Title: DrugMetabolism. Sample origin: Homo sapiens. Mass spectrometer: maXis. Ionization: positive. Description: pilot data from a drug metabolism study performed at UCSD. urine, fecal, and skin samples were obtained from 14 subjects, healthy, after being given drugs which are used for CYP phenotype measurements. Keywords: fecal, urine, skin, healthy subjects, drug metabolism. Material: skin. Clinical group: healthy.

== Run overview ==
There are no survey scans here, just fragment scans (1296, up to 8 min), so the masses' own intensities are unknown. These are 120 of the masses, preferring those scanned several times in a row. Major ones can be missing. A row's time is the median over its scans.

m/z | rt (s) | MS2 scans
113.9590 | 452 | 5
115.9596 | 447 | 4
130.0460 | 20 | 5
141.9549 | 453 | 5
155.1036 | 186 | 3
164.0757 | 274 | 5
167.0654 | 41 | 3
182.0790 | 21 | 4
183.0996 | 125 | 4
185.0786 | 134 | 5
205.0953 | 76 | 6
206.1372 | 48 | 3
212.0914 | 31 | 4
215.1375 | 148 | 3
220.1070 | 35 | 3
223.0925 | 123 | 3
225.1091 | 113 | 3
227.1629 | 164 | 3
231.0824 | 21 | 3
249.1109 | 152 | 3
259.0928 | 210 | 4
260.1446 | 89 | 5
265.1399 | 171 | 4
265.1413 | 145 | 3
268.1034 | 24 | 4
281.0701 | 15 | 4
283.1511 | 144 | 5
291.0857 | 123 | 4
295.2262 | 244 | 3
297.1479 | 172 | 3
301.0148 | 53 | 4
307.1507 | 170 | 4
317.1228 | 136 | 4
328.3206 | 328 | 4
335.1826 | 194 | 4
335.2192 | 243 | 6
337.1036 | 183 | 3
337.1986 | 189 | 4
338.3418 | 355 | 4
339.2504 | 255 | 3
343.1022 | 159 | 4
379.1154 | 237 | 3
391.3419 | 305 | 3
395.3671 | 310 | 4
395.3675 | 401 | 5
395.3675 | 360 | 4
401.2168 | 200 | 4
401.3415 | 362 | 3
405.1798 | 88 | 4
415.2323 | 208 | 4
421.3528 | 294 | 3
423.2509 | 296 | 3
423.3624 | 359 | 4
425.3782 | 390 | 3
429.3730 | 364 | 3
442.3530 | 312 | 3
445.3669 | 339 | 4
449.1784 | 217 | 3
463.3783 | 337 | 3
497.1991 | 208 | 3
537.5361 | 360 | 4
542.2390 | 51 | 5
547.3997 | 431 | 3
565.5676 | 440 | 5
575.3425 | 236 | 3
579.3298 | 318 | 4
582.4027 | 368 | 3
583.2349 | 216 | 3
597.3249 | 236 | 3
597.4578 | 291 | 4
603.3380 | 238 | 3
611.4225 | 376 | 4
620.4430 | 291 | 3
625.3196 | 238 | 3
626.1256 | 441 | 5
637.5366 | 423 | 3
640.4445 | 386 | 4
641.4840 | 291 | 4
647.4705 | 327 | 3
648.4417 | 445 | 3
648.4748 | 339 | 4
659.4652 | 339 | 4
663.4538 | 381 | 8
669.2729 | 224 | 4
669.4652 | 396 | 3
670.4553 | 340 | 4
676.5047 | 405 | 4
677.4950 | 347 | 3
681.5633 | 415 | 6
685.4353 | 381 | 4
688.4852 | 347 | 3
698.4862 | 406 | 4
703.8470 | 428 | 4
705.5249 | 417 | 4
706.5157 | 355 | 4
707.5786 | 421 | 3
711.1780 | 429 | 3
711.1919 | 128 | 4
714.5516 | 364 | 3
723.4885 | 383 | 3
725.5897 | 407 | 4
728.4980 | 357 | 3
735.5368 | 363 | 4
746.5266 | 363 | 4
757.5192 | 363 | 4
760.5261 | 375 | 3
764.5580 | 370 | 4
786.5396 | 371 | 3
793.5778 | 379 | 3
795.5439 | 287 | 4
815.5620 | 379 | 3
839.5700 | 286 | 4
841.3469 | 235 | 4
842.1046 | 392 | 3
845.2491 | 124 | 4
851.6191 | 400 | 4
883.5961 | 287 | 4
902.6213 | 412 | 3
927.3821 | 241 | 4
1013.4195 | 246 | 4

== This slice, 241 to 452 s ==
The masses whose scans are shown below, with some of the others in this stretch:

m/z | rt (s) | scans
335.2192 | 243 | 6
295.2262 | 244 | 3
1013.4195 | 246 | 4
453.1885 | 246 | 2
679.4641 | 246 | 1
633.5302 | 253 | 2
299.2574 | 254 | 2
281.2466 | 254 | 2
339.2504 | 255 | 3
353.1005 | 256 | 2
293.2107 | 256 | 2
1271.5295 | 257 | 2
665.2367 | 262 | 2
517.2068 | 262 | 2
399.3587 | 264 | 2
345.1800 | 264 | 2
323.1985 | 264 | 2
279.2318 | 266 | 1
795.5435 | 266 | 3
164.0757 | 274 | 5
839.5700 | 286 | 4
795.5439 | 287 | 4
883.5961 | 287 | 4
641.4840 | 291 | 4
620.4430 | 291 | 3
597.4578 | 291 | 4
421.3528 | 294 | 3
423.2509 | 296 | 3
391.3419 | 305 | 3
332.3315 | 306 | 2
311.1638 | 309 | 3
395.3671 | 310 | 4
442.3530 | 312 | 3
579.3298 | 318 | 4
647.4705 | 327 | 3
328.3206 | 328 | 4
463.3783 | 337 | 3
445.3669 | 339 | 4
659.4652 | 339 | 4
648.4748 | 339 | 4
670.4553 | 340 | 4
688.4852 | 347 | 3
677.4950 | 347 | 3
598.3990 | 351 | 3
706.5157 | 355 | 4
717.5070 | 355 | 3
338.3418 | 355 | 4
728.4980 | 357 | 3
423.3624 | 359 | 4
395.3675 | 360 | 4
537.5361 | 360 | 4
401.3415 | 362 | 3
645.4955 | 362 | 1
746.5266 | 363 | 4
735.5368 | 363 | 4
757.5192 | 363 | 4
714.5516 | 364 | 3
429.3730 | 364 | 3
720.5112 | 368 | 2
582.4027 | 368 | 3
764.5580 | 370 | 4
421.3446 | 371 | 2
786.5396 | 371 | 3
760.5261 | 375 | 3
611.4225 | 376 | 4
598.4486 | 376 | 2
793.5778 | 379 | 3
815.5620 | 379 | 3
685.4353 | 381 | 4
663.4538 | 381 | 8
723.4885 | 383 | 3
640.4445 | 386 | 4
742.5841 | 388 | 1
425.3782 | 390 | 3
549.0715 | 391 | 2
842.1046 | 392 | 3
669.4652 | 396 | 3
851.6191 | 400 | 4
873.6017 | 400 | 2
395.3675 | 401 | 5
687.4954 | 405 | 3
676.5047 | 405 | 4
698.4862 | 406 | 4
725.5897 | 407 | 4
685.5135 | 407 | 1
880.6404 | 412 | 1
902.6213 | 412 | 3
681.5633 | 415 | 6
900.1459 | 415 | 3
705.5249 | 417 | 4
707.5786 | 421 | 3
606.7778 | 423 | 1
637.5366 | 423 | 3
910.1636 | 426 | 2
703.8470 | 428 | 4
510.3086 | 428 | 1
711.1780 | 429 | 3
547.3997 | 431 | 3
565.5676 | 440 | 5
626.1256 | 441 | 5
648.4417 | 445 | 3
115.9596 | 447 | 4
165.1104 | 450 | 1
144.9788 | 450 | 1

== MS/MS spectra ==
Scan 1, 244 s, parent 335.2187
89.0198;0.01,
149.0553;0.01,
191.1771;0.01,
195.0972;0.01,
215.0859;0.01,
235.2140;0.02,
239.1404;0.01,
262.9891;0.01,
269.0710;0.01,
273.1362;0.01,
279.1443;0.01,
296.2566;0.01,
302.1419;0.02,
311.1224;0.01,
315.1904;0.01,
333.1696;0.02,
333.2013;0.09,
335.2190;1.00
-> Best ion formula, uncertain: C18H32NaO4+. This scan alone may not settle the call.

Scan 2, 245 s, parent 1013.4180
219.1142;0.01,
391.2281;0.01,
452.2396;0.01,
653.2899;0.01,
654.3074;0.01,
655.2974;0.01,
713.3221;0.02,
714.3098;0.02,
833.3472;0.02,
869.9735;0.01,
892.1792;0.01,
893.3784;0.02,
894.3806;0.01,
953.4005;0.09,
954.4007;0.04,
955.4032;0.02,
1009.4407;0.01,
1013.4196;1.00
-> Best ion formula, uncertain: C46H70NaO23+. This scan alone may not settle the call.
Assigned peaks:
1013.4196 C46H70NaO23+ (precursor)
833.3472 C40H58NaO17+

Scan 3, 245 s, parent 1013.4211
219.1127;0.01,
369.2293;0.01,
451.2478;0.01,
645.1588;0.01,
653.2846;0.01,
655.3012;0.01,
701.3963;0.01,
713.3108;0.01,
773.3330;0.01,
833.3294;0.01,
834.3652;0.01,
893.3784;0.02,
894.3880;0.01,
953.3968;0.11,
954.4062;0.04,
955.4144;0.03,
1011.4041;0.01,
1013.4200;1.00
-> Best ion formula, uncertain: C46H70NaO23+. This scan alone may not settle the call.
Assigned peaks:
1013.4200 C46H70NaO23+ (precursor)
369.2293 C20H33O6+

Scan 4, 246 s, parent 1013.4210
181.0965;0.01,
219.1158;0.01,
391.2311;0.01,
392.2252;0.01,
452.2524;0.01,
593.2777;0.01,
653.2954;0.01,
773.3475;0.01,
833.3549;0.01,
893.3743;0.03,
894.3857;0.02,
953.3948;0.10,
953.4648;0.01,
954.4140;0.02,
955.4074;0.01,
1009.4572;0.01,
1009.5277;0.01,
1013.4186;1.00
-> Best ion formula, uncertain: C46H70NaO23+. This scan alone may not settle the call.
Assigned peaks:
1013.4186 C46H70NaO23+ (precursor)
953.3948 C44H66NaO21+ (C2H4O2 lost)
833.3549 C40H58NaO17+

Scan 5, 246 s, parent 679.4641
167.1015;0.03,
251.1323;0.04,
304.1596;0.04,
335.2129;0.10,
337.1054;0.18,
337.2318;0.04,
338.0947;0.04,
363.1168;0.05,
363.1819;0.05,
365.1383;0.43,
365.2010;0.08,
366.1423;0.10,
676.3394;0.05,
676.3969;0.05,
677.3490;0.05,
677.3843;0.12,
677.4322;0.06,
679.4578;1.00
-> Best ion formula, uncertain: C33H68NaO12+. Another ion of the same compound would help confirm this.

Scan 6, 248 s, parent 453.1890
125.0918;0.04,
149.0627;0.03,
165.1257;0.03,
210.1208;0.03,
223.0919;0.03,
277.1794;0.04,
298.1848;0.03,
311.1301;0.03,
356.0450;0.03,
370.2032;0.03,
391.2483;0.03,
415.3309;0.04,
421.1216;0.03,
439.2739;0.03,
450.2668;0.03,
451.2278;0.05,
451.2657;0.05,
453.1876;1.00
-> Best ion formula, uncertain: C24H30NaO7+. Another ion of the same compound would help confirm this.

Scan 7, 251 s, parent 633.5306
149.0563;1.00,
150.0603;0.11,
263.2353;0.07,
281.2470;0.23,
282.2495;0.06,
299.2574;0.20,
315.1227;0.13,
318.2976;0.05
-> Best ion formula, uncertain: C36H73O8+. Much of the strong signal is not assigned to this ion.

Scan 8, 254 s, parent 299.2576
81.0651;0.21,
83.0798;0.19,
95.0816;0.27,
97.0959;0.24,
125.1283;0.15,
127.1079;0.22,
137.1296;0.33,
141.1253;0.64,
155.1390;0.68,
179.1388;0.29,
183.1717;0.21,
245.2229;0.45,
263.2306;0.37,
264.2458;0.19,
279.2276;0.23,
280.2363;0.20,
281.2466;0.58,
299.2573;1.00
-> Ion formula C18H35O3+; adduct and structure open. Much of the strong signal is not assigned to this ion.

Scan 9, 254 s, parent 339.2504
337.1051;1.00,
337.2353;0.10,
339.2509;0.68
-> Best ion formula, uncertain: C18H36NaO4+.

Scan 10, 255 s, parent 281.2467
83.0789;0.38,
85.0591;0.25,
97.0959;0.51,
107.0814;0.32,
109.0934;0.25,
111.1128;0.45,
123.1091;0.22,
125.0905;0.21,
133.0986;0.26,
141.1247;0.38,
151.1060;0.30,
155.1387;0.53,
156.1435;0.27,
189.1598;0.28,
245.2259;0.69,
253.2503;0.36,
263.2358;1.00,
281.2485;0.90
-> Ion formula C18H33O2+; adduct and structure open. Much of the strong signal is not assigned to this ion.

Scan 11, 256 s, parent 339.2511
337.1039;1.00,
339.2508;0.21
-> Best ion formula, uncertain: C18H36NaO4+. This scan alone may not settle the call. Much of the strong signal is not assigned to this ion.

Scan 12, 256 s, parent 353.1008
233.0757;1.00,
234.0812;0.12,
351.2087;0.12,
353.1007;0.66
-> Likely formula C18H18O6 ([M+Na]+, ion C18H18NaO6+). This scan alone may not settle the call.
Possible structures for C18H18O6 [M+Na]+ (probability):
4-(2-hydroxybenzoyl)oxybutyl 2-hydroxybenzoate, O=C(OCCCCOC(=O)c1ccccc1O)c1ccccc1O (in silico) 14%
3-(2-hydroxybenzoyl)oxybutyl 2-hydroxybenzoate, CC(CCOC(=O)c1ccccc1O)OC(=O)c1ccccc1O 5%
something else 81%
Assigned peaks:
353.1007 C18H18NaO6+ (precursor)
233.0757 C11H14NaO4+

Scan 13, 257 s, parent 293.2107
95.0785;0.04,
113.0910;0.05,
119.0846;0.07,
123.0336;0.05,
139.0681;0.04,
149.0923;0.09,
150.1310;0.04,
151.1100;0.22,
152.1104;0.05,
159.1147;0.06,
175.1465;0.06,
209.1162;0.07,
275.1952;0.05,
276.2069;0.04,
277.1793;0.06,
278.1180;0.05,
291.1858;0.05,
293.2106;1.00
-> Best ion formula, uncertain: C18H29O3+.

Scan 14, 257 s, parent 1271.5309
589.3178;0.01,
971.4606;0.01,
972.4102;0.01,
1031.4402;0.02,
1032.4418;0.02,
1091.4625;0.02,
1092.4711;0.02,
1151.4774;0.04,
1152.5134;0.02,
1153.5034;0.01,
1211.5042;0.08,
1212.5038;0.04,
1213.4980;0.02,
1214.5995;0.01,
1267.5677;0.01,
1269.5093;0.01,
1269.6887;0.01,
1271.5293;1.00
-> Mass differences fit C2H4O2 to 1211.5042, C6H12O6 to 1091.4625.

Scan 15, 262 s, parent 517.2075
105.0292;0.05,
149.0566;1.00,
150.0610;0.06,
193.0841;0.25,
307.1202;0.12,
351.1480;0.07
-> Best ion formula, uncertain: C27H33O10+. Another ion of the same compound would help confirm this. Much of the strong signal is not assigned to this ion.

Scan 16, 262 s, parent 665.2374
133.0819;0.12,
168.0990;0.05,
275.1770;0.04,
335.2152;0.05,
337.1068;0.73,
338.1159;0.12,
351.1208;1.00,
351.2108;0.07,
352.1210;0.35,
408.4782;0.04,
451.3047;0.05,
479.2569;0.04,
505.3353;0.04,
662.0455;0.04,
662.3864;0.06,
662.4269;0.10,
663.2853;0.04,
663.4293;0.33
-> No confident match or formula.

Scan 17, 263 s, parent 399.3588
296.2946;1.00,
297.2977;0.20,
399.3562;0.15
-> Likely pendecamaine, CCCCCCCCCCCCCCCC(=O)NCCC[N+](C)(C)CC(=O)[O-] or a close isomer (C23H46N2O3, [M+H]+).
Assigned peaks:
399.3562 C23H47N2O3+ (precursor)
296.2946 C19H38NO+

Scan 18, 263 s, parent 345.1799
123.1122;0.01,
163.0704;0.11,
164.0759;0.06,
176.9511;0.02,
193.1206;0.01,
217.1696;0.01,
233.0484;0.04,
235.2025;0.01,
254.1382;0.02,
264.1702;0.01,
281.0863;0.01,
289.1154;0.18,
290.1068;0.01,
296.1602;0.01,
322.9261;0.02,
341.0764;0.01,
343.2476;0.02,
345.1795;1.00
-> Likely formula C19H24N2O4 ([M+H]+, ion C19H25N2O4+). This scan alone may not settle the call.
Assigned peaks:
345.1795 C19H25N2O4+ (precursor)
289.1154 C15H17N2O4+ (C4H8 lost)
254.1382 C13H20NO4+ (C6H5N lost)
217.1696 C14H21N2+
193.1206 C12H17O2+
163.0704 C5H11N2O4+

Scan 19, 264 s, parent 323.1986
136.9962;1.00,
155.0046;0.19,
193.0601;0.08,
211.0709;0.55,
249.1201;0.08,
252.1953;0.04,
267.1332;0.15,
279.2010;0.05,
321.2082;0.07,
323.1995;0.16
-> Best ion formula, uncertain: C15H32O5P+. This scan alone may not settle the call.

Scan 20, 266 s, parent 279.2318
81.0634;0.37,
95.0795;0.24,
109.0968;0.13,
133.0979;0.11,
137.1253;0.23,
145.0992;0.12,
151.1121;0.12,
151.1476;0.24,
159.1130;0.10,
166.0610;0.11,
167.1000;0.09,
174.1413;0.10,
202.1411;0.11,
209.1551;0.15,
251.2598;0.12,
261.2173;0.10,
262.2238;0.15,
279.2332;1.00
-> Best ion formula, uncertain: C18H31O2+.

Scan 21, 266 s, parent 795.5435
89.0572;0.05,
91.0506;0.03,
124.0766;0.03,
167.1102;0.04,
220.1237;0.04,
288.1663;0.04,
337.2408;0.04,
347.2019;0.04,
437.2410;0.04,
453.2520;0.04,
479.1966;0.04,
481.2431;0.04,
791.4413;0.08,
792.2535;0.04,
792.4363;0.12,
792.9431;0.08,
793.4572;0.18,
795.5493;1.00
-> Ion formula C39H80NaO14+; adduct and structure open. Another ion of the same compound would help confirm this.

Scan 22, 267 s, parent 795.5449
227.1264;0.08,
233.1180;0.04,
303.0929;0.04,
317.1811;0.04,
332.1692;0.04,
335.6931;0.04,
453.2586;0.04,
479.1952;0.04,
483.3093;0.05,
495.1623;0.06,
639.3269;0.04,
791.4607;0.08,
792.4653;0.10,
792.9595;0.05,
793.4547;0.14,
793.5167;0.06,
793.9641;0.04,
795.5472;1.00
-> Ion formula C39H80NaO14+; adduct and structure open. Another ion of the same compound would help confirm this.

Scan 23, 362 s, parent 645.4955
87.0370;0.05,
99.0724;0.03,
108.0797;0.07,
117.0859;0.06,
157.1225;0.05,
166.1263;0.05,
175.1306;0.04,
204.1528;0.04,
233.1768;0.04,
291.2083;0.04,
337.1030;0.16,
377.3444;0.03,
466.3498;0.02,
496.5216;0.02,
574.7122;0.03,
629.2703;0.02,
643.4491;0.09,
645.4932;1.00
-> Best ion formula, uncertain: C34H70NaO9+. Another ion of the same compound would help confirm this.

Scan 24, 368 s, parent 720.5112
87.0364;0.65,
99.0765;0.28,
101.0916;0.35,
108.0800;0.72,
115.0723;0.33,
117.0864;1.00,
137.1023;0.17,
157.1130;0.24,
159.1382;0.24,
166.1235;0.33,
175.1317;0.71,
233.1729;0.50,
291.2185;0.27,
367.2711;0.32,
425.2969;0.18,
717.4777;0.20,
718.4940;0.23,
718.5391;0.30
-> Fragments with one fitting formula: 166.1235 C10H16NO+.

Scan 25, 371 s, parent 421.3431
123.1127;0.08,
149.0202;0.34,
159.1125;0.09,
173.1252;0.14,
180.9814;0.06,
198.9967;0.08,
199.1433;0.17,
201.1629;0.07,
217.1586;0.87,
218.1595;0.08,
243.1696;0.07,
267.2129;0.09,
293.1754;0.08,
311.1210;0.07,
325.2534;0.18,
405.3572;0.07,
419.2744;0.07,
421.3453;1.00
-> Best ion formula, uncertain: C30H45O+. This scan alone may not settle the call.
Assigned peaks:
421.3453 C30H45O+ (precursor)
325.2534 C23H33O+ (C7H12 lost)
217.1586 C15H21O+
201.1629 C15H21+

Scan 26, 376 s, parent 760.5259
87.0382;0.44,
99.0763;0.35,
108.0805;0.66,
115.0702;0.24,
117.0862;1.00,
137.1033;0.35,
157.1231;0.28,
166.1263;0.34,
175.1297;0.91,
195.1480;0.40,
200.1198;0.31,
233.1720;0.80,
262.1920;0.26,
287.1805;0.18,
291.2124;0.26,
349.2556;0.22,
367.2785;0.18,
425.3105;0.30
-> Fragments with one fitting formula: 157.1231 C9H17O2+, 108.0805 C7H10N+.

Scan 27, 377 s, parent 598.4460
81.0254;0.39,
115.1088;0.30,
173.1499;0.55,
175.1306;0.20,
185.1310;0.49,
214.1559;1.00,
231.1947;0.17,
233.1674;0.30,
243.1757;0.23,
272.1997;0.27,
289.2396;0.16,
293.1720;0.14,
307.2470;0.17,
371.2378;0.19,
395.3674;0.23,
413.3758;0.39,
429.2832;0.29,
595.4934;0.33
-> Best ion formula, uncertain: C30H64NO10+. This scan alone may not settle the call.

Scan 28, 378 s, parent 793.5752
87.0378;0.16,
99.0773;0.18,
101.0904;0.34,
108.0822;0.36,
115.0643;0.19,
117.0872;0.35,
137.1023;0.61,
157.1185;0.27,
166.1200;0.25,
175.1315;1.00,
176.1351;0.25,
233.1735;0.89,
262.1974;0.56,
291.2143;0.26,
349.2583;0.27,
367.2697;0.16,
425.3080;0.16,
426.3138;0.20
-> Ion formula C44H83NaO8P+; adduct and structure open. Another ion of the same compound would help confirm this.

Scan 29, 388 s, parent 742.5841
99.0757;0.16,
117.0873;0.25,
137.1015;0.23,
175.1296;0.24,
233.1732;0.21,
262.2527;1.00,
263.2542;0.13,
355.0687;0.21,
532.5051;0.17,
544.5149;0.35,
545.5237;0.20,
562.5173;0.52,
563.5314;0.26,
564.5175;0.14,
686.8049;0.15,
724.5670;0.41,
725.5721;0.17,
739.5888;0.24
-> Likely the lipid HexCer 36:2;O3 (C42H79NO9, [M+H]+).
Assigned peaks:
724.5670 C42H78NO8+ (H2O lost)
564.5175 C39H66NO+
563.5314 C37H71O3+
562.5173 C36H68NO3+
545.5237 C37H69O2+
532.5051 C35H66NO2+
262.2527 C18H32N+
233.1732 C12H25O4+

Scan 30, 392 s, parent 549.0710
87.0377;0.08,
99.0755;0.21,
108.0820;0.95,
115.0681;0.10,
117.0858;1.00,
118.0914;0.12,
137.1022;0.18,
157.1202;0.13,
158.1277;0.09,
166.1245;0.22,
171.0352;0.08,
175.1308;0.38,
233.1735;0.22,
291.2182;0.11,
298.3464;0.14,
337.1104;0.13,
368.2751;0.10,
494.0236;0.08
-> Fragments with one fitting formula: 108.0820 C7H10N+.

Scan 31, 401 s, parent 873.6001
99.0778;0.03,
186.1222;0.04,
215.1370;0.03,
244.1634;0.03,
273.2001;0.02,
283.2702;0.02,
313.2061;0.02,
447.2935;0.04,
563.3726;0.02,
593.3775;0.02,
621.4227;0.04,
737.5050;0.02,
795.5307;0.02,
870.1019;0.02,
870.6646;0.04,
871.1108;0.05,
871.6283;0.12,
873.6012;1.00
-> Unknown.

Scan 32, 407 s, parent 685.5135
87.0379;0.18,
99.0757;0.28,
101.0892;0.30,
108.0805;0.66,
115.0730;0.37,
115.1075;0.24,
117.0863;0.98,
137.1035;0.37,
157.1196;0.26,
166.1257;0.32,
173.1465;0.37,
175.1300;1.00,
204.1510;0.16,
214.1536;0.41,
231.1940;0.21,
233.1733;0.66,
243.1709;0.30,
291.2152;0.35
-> Fragments with one fitting formula: 108.0805 C7H10N+.

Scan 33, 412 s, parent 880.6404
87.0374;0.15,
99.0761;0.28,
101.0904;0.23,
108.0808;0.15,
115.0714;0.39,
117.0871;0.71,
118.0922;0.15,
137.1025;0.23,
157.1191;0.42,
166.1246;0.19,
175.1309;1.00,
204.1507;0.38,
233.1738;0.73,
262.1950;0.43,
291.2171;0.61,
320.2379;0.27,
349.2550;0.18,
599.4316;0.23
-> Fragments with one fitting formula: 108.0808 C7H10N+.

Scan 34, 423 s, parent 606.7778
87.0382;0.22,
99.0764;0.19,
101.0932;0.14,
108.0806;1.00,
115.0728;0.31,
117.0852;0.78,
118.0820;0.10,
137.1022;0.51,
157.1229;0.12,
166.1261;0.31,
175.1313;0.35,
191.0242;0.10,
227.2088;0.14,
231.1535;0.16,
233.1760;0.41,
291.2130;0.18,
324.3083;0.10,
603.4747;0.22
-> Fragments with one fitting formula: 157.1229 C9H17O2+, 108.0806 C7H10N+.

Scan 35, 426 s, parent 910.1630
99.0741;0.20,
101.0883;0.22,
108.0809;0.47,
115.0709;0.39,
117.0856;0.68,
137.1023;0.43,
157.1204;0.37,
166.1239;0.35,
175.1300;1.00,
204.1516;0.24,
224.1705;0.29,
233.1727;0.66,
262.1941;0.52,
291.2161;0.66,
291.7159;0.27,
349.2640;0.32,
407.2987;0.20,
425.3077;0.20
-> Fragments with one fitting formula: 108.0809 C7H10N+.

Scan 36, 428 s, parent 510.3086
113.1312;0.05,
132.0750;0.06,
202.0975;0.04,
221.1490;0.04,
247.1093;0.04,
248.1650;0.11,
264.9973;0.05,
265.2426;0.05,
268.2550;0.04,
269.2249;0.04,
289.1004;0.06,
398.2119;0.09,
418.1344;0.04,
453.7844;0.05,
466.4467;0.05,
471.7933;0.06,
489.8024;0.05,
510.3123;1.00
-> Best ion formula, uncertain: C33H40N3O2+. This scan alone may not settle the call.

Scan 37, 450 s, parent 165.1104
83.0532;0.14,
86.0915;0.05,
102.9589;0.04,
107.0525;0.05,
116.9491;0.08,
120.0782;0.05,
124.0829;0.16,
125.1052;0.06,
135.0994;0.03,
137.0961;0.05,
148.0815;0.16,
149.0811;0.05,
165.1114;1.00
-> Mass differences fit CH2O to 135.0994. Fragments with one fitting formula: 135.0994 C6H15O3+.

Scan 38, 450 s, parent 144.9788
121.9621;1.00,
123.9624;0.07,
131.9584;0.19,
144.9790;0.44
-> Reads as inorganic or metal-containing ion.

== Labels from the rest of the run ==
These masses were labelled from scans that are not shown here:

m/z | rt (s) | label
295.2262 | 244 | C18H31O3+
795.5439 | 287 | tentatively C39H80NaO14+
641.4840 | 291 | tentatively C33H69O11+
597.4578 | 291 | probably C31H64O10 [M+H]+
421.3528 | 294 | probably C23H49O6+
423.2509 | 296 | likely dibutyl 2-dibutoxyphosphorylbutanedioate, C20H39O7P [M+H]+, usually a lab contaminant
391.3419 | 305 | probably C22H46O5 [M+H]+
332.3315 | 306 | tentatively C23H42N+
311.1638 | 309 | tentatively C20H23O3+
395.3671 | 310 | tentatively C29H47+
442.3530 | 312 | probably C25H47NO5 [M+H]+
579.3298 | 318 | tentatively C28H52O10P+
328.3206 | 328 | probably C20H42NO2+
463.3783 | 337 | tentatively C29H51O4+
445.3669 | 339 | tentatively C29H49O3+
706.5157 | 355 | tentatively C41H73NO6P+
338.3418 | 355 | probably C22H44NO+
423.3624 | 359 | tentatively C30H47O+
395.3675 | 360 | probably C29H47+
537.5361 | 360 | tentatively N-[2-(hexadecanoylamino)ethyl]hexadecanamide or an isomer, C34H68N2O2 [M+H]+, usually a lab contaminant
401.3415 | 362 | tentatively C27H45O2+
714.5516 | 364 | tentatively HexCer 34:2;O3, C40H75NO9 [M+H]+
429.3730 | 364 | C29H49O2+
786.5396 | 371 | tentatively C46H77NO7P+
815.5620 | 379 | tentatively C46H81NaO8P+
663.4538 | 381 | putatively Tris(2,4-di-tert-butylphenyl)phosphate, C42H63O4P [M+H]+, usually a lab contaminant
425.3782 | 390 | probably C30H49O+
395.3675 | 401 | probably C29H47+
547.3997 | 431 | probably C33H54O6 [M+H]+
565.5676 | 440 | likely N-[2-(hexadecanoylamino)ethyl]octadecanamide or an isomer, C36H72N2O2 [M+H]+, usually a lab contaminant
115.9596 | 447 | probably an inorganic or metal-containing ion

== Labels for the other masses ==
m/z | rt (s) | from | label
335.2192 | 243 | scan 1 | tentatively C18H32NaO4+
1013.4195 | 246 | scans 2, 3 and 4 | tentatively C46H70NaO23+
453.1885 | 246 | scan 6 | tentatively C24H30NaO7+
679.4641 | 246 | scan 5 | tentatively C33H68NaO12+
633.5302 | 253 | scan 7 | tentatively C36H73O8+ (the spectrum may be mixed)
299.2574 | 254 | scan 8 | probably C18H35O3+ (the spectrum may be mixed)
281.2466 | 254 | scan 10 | probably C18H33O2+ (the spectrum may be mixed)
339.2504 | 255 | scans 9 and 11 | tentatively C18H36NaO4+
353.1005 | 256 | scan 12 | probably C18H18O6 [M+Na]+
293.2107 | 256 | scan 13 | tentatively C18H29O3+
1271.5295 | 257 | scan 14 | no label
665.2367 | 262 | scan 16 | no label
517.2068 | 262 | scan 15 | tentatively C27H33O10+ (the spectrum may be mixed)
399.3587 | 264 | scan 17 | likely pendecamaine or an isomer, C23H46N2O3 [M+H]+, usually a lab contaminant
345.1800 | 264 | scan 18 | probably C19H24N2O4 [M+H]+
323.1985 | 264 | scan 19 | tentatively C15H32O5P+
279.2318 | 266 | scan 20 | tentatively C18H31O2+
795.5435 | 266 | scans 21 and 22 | probably C39H80NaO14+
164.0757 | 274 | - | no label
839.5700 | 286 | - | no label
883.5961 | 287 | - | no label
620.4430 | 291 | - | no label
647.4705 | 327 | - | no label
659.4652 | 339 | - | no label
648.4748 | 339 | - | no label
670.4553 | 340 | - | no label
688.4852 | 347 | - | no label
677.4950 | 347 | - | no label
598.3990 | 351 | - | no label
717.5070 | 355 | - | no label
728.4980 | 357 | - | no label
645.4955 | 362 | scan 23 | tentatively C34H70NaO9+
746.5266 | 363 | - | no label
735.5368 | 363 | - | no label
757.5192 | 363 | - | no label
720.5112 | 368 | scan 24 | no label
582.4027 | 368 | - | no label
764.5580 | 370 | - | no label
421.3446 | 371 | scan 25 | tentatively C30H45O+
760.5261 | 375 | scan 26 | no label
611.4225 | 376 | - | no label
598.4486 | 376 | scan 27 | tentatively C30H64NO10+
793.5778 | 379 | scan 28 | probably C44H83NaO8P+
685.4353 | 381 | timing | probably [M+Na]+ of the molecule that gives 663.4538 (putatively Tris(2,4-di-tert-butylphenyl)phosphate), usually a lab contaminant
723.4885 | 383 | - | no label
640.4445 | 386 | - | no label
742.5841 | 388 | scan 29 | likely HexCer 36:2;O3, C42H79NO9 [M+H]+
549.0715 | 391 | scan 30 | no label
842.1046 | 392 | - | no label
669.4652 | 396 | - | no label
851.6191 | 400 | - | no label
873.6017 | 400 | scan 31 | no label
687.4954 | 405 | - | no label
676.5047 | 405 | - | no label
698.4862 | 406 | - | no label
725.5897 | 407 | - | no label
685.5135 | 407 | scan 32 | no label
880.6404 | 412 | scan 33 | no label
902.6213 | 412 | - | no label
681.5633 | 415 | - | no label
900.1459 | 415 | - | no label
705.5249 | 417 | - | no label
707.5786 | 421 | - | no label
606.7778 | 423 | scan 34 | no label
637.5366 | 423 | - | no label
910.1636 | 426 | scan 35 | no label
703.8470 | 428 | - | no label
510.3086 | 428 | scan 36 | tentatively C33H40N3O2+
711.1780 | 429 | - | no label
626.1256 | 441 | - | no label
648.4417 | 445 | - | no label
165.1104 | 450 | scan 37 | no label
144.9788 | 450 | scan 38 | probably an inorganic or metal-containing ion

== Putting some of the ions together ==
- At 381 s, 2 masses probably come from one molecule, putatively Tris(2,4-di-tert-butylphenyl)phosphate (C42H63O4P), usually a lab contaminant: 663.4538 [M+H]+ and 685.4353 [M+Na]+.